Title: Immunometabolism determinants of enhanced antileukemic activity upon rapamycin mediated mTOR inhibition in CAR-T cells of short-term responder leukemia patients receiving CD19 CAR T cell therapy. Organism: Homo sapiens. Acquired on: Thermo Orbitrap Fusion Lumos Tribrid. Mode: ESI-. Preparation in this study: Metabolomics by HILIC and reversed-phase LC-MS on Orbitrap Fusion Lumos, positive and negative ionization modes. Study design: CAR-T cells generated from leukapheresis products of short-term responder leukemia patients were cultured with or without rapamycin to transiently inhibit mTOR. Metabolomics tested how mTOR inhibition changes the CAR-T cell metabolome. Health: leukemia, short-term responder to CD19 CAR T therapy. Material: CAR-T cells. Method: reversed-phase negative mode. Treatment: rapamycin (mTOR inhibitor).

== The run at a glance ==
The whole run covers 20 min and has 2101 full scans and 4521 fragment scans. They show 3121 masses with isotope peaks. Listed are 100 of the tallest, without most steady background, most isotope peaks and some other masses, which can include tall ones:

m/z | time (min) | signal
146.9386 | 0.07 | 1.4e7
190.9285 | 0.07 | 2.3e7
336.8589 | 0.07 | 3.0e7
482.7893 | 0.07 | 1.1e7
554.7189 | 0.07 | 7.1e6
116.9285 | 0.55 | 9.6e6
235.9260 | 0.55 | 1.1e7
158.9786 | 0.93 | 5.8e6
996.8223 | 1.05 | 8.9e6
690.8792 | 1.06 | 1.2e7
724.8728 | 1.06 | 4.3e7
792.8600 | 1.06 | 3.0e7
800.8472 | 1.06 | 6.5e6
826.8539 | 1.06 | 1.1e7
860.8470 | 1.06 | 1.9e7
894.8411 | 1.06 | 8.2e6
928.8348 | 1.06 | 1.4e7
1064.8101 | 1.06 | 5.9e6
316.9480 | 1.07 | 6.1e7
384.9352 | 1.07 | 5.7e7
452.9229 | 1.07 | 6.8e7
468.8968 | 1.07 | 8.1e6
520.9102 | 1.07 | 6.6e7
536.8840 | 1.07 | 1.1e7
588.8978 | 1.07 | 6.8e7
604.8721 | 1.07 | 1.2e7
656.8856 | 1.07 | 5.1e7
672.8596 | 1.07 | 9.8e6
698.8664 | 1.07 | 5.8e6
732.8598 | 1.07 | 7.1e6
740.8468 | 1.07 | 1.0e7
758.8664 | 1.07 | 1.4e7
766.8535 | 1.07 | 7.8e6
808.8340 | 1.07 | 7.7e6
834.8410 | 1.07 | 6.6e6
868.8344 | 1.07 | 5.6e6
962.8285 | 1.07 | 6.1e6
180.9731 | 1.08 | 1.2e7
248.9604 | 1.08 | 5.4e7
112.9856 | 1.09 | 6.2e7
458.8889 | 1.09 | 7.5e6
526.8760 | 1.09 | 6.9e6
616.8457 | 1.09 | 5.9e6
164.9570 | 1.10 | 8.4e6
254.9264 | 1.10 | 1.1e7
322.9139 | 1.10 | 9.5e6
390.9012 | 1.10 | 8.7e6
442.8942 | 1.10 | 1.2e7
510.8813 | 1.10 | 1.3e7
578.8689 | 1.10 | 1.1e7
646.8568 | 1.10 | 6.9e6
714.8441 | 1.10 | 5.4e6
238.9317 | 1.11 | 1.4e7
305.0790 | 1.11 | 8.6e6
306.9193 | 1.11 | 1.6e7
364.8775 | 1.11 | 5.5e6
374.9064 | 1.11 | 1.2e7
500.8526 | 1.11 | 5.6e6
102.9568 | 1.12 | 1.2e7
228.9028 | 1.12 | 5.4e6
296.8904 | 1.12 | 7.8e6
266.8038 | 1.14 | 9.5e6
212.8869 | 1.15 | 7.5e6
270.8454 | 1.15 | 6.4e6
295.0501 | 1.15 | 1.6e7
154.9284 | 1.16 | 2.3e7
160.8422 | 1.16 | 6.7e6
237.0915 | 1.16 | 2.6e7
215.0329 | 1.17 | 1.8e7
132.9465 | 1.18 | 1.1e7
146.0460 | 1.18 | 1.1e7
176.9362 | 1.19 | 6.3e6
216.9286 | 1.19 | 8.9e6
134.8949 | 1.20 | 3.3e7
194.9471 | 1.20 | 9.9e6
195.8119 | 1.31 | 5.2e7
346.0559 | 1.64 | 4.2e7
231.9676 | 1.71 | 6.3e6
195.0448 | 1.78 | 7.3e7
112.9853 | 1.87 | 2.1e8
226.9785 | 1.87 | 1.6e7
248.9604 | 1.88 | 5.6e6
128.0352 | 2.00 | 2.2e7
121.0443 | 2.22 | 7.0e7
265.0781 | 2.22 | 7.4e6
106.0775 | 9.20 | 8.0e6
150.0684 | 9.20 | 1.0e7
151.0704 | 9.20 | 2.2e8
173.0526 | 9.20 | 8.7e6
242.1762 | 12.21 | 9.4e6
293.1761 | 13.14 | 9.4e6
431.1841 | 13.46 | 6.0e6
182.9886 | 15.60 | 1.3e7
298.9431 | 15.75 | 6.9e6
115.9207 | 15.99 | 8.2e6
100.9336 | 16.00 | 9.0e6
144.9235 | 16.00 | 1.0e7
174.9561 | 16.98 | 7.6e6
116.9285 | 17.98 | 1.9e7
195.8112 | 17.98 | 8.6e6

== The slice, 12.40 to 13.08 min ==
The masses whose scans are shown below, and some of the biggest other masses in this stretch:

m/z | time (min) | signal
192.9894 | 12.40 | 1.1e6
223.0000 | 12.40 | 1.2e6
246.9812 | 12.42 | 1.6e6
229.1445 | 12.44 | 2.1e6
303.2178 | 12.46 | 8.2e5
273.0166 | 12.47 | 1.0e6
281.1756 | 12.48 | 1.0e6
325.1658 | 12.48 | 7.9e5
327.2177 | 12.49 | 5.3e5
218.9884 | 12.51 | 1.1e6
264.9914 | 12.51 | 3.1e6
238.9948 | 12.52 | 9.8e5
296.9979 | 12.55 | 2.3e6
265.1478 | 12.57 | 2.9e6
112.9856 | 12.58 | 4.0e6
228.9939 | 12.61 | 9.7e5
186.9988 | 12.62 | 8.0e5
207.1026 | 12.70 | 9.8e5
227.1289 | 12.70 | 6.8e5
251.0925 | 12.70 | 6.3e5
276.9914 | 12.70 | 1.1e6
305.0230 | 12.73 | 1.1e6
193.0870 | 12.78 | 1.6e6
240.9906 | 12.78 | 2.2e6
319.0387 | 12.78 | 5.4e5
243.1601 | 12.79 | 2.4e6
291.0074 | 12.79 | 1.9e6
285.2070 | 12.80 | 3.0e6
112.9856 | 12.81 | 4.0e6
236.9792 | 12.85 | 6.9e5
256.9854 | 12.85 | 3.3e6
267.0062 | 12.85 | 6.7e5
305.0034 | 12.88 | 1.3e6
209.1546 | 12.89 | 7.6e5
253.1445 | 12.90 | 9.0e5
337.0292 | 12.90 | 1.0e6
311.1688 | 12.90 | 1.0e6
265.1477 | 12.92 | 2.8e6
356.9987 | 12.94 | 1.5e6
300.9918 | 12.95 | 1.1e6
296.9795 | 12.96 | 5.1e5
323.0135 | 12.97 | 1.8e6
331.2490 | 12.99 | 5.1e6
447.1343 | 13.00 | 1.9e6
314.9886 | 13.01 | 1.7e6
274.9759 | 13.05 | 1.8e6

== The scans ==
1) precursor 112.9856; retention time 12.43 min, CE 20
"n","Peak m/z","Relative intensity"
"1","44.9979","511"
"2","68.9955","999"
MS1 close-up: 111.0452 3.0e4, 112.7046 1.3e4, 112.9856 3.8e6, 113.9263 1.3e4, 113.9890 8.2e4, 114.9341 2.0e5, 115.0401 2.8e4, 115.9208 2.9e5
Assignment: Ion formula C2F3O2-; adduct and structure open. May be an in-source fragment. (p = 0.98).
Peaks:
  68.9955 = CF3- (CO2 lost)

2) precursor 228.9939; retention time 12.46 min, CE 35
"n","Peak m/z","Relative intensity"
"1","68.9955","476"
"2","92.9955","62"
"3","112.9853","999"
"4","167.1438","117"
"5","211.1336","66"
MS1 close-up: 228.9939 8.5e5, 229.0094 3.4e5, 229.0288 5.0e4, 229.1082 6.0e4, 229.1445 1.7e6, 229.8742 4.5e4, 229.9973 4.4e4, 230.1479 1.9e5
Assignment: Ion formula C4H3F6O4-; adduct and structure open. (p = 0.99). Class: Organooxygen compounds.
Peaks:
  68.9955 = CF3- (C3H3F3O4 lost)
  92.9955 = C3F3-
  112.9853 = C2F3O2- (C2H3F3O2 lost)

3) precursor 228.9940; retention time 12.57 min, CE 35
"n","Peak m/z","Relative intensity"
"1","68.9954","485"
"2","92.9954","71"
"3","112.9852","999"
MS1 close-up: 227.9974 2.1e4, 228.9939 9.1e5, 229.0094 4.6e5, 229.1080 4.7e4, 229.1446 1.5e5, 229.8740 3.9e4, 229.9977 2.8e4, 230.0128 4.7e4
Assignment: Ion formula C4H3F6O4-; adduct and structure open. (p = 0.99).
Peaks:
  68.9954 = CF3- (C3H3F3O4 lost)
  92.9954 = C3F3-
  112.9852 = C2F3O2- (C2H3F3O2 lost)

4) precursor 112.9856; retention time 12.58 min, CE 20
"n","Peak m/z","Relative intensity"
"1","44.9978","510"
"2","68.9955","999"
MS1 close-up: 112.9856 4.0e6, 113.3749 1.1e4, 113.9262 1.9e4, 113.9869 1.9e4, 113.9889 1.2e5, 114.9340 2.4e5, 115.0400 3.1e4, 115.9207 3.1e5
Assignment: Ion formula C2F3O2-; adduct and structure open. (p = 0.98). Class: Carboxylic acids and derivatives. May be an in-source fragment.
Peaks:
  68.9955 = CF3- (CO2 lost)

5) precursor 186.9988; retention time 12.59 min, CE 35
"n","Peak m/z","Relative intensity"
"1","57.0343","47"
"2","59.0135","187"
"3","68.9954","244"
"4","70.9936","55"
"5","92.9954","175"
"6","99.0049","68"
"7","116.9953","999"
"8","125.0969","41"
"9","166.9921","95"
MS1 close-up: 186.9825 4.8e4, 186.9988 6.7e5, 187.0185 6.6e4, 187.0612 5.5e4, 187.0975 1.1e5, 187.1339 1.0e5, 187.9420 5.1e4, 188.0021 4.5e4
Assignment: Ion formula probably C6HF6-. (p = 0.56).
Peaks:
  68.9954 = CF3- (C5HF3 lost)
  92.9954 = C3F3- (C3HF3 lost)
  99.0049 = C5HF2- (CF4 lost)
  116.9953 = C5F3- (CHF3 lost)
  166.9921 = C6F5- (HF lost)

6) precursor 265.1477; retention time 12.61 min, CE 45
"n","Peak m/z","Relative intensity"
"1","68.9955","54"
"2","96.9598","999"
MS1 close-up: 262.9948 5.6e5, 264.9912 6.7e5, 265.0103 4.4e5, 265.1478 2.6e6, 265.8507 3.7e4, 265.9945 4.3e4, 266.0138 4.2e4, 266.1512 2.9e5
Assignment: [M-H]- of C12H26O4S: Dodecyl sulfate, CCCCCCCCCCCCOS(=O)(=O)O, or an isomer much like it. (p = 0.91).
Peaks:
  96.9598 = HO4S- (C12H24 lost)

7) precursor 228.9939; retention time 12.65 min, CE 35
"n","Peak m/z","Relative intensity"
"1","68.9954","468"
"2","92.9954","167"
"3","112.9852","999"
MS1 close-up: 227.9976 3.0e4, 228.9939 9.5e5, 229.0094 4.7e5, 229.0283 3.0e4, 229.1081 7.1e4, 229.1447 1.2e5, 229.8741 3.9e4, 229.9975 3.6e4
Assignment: Ion formula C4H3F6O4-; adduct and structure open. (p = 0.99). Class: Organooxygen compounds.
Peaks:
  68.9954 = CF3- (C3H3F3O4 lost)
  92.9954 = C3F3-
  112.9852 = C2F3O2- (C2H3F3O2 lost)

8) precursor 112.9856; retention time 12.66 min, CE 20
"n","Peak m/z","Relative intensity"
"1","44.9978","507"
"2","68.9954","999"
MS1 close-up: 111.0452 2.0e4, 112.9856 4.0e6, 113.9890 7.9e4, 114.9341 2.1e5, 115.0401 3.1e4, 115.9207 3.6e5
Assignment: Ion formula C2F3O2-; adduct and structure open. (p = 0.98). Class: Carboxylic acids and derivatives. May be an in-source fragment.
Peaks:
  68.9954 = CF3- (CO2 lost)

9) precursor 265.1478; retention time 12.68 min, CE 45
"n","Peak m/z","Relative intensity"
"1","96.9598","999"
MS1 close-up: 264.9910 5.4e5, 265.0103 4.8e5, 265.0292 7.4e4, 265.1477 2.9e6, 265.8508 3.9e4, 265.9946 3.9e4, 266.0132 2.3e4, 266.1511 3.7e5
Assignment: [M-H]- of C12H26O4S: Dodecyl sulfate, CCCCCCCCCCCCOS(=O)(=O)O, or an isomer much like it. (p = 0.91). Class: Organic sulfuric acids and derivatives.
Peaks:
  96.9598 = HO4S- (C12H24 lost)

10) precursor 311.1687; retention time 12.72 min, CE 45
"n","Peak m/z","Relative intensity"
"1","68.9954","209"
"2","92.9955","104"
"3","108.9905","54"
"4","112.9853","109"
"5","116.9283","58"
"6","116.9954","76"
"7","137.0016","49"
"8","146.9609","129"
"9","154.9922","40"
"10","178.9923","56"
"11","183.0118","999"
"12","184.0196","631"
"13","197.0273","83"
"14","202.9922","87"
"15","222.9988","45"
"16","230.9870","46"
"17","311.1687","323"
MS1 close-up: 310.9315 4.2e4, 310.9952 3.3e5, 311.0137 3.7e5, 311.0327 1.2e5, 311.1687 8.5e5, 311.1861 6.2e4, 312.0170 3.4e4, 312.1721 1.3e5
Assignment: Likely formula C17H28O3S ([M-H]-, ion C17H27O3S-). (p = 0.97).
Peaks:
  183.0118 = C8H7O3S- (C9H20 lost)
  184.0196 = C8H8O3S-•
  197.0273 = C9H9O3S- (C8H18 lost)
  311.1687 = precursor
Ranked candidates for C17H28O3S [M-H]-:
  4-undecylbenzenesulfonic acid, CCCCCCCCCCCc1ccc(S(=O)(=O)O)cc1, p=0.38
  4-undecan-3-ylbenzenesulfonic acid, CCCCCCCCC(CC)c1ccc(S(=O)(=O)O)cc1, p=0.03
  4-undecan-2-ylbenzenesulfonic acid, CCCCCCCCCC(C)c1ccc(S(=O)(=O)O)cc1, p=0.03
  none of these, p=0.56

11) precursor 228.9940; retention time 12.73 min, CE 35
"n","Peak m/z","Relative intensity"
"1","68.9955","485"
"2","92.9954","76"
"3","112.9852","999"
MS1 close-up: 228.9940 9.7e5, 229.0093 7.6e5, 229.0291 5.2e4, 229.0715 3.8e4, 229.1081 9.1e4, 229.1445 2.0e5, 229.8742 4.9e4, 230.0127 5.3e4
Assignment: Ion formula C4H3F6O4-; adduct and structure open. (p = 0.99). Class: Organooxygen compounds.
Peaks:
  68.9955 = CF3- (C3H3F3O4 lost)
  92.9954 = C3F3-
  112.9852 = C2F3O2- (C2H3F3O2 lost)

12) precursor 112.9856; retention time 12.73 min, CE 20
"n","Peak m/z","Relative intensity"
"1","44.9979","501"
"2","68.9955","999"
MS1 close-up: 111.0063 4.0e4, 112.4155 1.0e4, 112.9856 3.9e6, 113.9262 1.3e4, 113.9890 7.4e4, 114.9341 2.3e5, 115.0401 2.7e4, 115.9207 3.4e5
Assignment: Ion formula C2F3O2-; adduct and structure open. (p = 0.98). Class: Carboxylic acids and derivatives. May be an in-source fragment.
Peaks:
  68.9955 = CF3- (CO2 lost)

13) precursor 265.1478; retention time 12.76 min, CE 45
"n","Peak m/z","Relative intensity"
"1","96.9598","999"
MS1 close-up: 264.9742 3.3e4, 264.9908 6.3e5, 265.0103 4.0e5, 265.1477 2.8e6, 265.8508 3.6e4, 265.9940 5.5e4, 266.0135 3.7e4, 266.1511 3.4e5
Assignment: [M-H]- of C12H26O4S: Dodecyl sulfate, CCCCCCCCCCCCOS(=O)(=O)O, or an isomer much like it. (p = 0.91). Class: Organic sulfuric acids and derivatives.
Peaks:
  96.9598 = HO4S- (C12H24 lost)

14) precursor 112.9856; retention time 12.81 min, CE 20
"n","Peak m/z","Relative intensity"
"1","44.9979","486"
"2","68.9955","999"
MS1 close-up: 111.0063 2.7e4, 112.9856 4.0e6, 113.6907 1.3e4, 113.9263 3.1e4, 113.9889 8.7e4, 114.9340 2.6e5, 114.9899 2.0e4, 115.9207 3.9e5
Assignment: Ion formula C2F3O2-; adduct and structure open. (p = 0.98). Class: Carboxylic acids and derivatives. May be an in-source fragment.
Peaks:
  68.9955 = CF3- (CO2 lost)

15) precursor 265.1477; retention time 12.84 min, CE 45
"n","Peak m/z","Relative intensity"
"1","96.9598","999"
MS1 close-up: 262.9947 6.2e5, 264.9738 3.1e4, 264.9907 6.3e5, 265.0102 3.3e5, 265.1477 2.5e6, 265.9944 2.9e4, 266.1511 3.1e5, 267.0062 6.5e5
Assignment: [M-H]- of C12H26O4S: Dodecyl sulfate, CCCCCCCCCCCCOS(=O)(=O)O, or an isomer much like it. (p = 0.91). Class: Organic sulfuric acids and derivatives.
Peaks:
  96.9598 = HO4S- (C12H24 lost)

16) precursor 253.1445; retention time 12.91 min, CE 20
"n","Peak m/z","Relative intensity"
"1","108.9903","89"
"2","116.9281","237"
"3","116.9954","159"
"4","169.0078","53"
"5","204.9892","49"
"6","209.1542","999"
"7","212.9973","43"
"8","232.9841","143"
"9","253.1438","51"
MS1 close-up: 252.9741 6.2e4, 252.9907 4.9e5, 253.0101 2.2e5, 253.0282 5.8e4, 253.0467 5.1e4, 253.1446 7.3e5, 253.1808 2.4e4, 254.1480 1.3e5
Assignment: Tentatively C=C1C(=O)OC(CCCCCCCC)C1C(=O)O (C14H22O4, [M-H]-). (p = 0.66) The spectrum may be mixed.
Peaks:
  209.1542 = C13H21O2- (CO2 lost)
  253.1438 = precursor
Ranked candidates for C14H22O4 [M-H]-:
  C=C1C(=O)OC(CCCCCCCC)C1C(=O)O, p=0.66
  none of these, p=0.34

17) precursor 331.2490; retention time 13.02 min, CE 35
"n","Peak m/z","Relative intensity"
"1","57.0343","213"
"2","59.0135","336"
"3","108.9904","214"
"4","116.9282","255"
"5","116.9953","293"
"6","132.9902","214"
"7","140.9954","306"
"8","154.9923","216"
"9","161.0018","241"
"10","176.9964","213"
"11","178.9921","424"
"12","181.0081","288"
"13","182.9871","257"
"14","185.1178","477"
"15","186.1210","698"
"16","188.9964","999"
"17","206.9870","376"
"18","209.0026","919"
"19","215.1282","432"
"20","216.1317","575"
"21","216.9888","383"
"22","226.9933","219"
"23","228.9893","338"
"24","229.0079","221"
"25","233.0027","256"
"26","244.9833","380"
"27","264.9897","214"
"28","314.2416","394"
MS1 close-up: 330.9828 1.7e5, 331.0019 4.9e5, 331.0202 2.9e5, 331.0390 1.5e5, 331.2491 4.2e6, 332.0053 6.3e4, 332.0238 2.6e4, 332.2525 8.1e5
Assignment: Ion formula probably C18H35O5-. Some main peaks are unassigned, so the spectrum may be mixed.

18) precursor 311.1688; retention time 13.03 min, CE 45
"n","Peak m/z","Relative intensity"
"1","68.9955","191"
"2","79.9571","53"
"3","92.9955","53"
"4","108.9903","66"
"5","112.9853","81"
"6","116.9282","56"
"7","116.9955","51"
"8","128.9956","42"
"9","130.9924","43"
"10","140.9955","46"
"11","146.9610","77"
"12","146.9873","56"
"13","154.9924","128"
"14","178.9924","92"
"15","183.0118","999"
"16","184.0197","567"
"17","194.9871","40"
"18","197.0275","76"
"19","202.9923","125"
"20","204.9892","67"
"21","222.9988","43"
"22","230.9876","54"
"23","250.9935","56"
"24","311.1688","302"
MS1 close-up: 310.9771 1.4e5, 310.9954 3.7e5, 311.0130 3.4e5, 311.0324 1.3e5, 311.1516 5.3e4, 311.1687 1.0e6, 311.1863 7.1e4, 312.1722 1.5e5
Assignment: Likely formula C17H28O3S ([M-H]-, ion C17H27O3S-). (p = 0.97). Class: Benzene and substituted derivatives.
Peaks:
  183.0118 = C8H7O3S- (C9H20 lost)
  184.0197 = C8H8O3S-•
  197.0275 = C9H9O3S- (C8H18 lost)
  311.1688 = precursor
Ranked candidates for C17H28O3S [M-H]-:
  4-undecylbenzenesulfonic acid, CCCCCCCCCCCc1ccc(S(=O)(=O)O)cc1, p=0.38
  4-undecan-3-ylbenzenesulfonic acid, CCCCCCCCC(CC)c1ccc(S(=O)(=O)O)cc1, p=0.04
  none of these, p=0.58

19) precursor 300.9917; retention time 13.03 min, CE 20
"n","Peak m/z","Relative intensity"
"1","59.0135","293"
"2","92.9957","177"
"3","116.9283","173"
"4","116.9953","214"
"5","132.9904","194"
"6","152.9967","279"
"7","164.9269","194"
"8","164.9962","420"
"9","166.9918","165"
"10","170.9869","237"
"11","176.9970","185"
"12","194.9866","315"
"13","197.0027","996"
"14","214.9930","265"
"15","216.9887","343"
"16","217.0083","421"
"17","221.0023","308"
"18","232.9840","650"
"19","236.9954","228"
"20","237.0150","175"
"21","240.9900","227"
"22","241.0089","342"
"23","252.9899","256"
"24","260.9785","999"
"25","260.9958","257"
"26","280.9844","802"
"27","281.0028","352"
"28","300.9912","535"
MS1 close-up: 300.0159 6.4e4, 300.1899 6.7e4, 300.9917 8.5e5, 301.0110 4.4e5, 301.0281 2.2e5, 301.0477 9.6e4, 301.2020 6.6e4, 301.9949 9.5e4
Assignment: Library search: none. Formula: undetermined. Mass differences fit HF to 280.9844. The spectrum may be mixed.

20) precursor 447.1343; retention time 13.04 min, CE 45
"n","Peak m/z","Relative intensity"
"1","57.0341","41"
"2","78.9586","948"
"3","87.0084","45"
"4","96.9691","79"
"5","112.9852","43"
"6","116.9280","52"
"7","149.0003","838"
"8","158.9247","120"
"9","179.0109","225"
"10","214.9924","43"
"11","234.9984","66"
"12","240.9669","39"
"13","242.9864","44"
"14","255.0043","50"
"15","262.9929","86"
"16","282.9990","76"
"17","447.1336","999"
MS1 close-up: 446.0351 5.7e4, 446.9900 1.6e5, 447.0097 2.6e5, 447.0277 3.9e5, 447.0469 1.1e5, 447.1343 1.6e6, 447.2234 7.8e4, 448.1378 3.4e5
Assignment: Ion formula probably C19H29O8P2-. (p = 0.57).
Peaks:
  57.0341 = C3H5O-
  78.9586 = O3P-
  87.0084 = C3H3O3-
  96.9691 = H2O4P-
  149.0003 = C4H6O4P-
  179.0109 = C5H8O5P-
  240.9669 = C5H7O7P2-
  447.1336 = precursor
Ranked candidates for C19H30O8P2 [M-H]-:
  CC(C)(C)c1ccc(OP2(=O)OCC3(COP(=O)(O)OC3)CO2)c(C(C)(C)C)c1, p=0.47
  none of these, p=0.53

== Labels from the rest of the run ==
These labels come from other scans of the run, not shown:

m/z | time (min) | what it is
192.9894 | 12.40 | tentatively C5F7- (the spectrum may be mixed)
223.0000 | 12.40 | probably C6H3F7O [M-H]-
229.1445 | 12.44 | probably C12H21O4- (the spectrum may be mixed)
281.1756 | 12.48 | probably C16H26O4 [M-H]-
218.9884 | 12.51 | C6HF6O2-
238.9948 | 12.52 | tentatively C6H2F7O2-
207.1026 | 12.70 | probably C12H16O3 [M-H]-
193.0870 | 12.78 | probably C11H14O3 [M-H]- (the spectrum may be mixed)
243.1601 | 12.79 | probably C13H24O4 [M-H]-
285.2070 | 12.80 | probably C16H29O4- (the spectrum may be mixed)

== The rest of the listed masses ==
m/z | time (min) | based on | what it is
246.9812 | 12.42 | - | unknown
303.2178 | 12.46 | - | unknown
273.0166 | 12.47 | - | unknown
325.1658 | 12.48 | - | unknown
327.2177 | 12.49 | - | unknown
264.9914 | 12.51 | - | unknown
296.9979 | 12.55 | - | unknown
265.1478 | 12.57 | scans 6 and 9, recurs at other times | Dodecyl sulfate or an isomer, C12H26O4S [M-H]-, usually a lab contaminant (perhaps background, or a peak's tail)
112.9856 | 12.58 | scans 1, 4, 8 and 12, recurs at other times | C2F3O2- (perhaps background, or a peak's tail)
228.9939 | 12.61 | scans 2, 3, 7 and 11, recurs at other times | C4H3F6O4- (perhaps background, or a peak's tail)
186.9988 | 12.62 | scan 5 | tentatively C6HF6-
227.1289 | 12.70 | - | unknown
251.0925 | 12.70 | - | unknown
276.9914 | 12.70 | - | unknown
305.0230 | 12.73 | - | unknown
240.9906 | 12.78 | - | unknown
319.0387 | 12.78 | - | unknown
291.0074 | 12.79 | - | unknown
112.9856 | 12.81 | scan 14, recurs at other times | C2F3O2- (perhaps background, or a peak's tail)
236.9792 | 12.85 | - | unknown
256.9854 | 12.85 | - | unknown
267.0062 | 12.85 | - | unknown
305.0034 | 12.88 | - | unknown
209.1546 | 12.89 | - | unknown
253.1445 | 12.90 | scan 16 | tentatively C=C1C(=O)OC(CCCCCCCC)C1C(=O)O, C14H22O4 [M-H]- (the spectrum may be mixed)
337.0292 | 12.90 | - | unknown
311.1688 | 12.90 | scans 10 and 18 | probably C17H28O3S [M-H]-
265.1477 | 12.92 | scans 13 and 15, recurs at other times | Dodecyl sulfate or an isomer, C12H26O4S [M-H]-, usually a lab contaminant (perhaps background, or a peak's tail)
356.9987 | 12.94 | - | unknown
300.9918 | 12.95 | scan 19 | unknown
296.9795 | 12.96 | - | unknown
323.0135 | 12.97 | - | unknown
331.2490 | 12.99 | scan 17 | tentatively C18H35O5- (the spectrum may be mixed)
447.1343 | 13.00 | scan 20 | tentatively C19H29O8P2-
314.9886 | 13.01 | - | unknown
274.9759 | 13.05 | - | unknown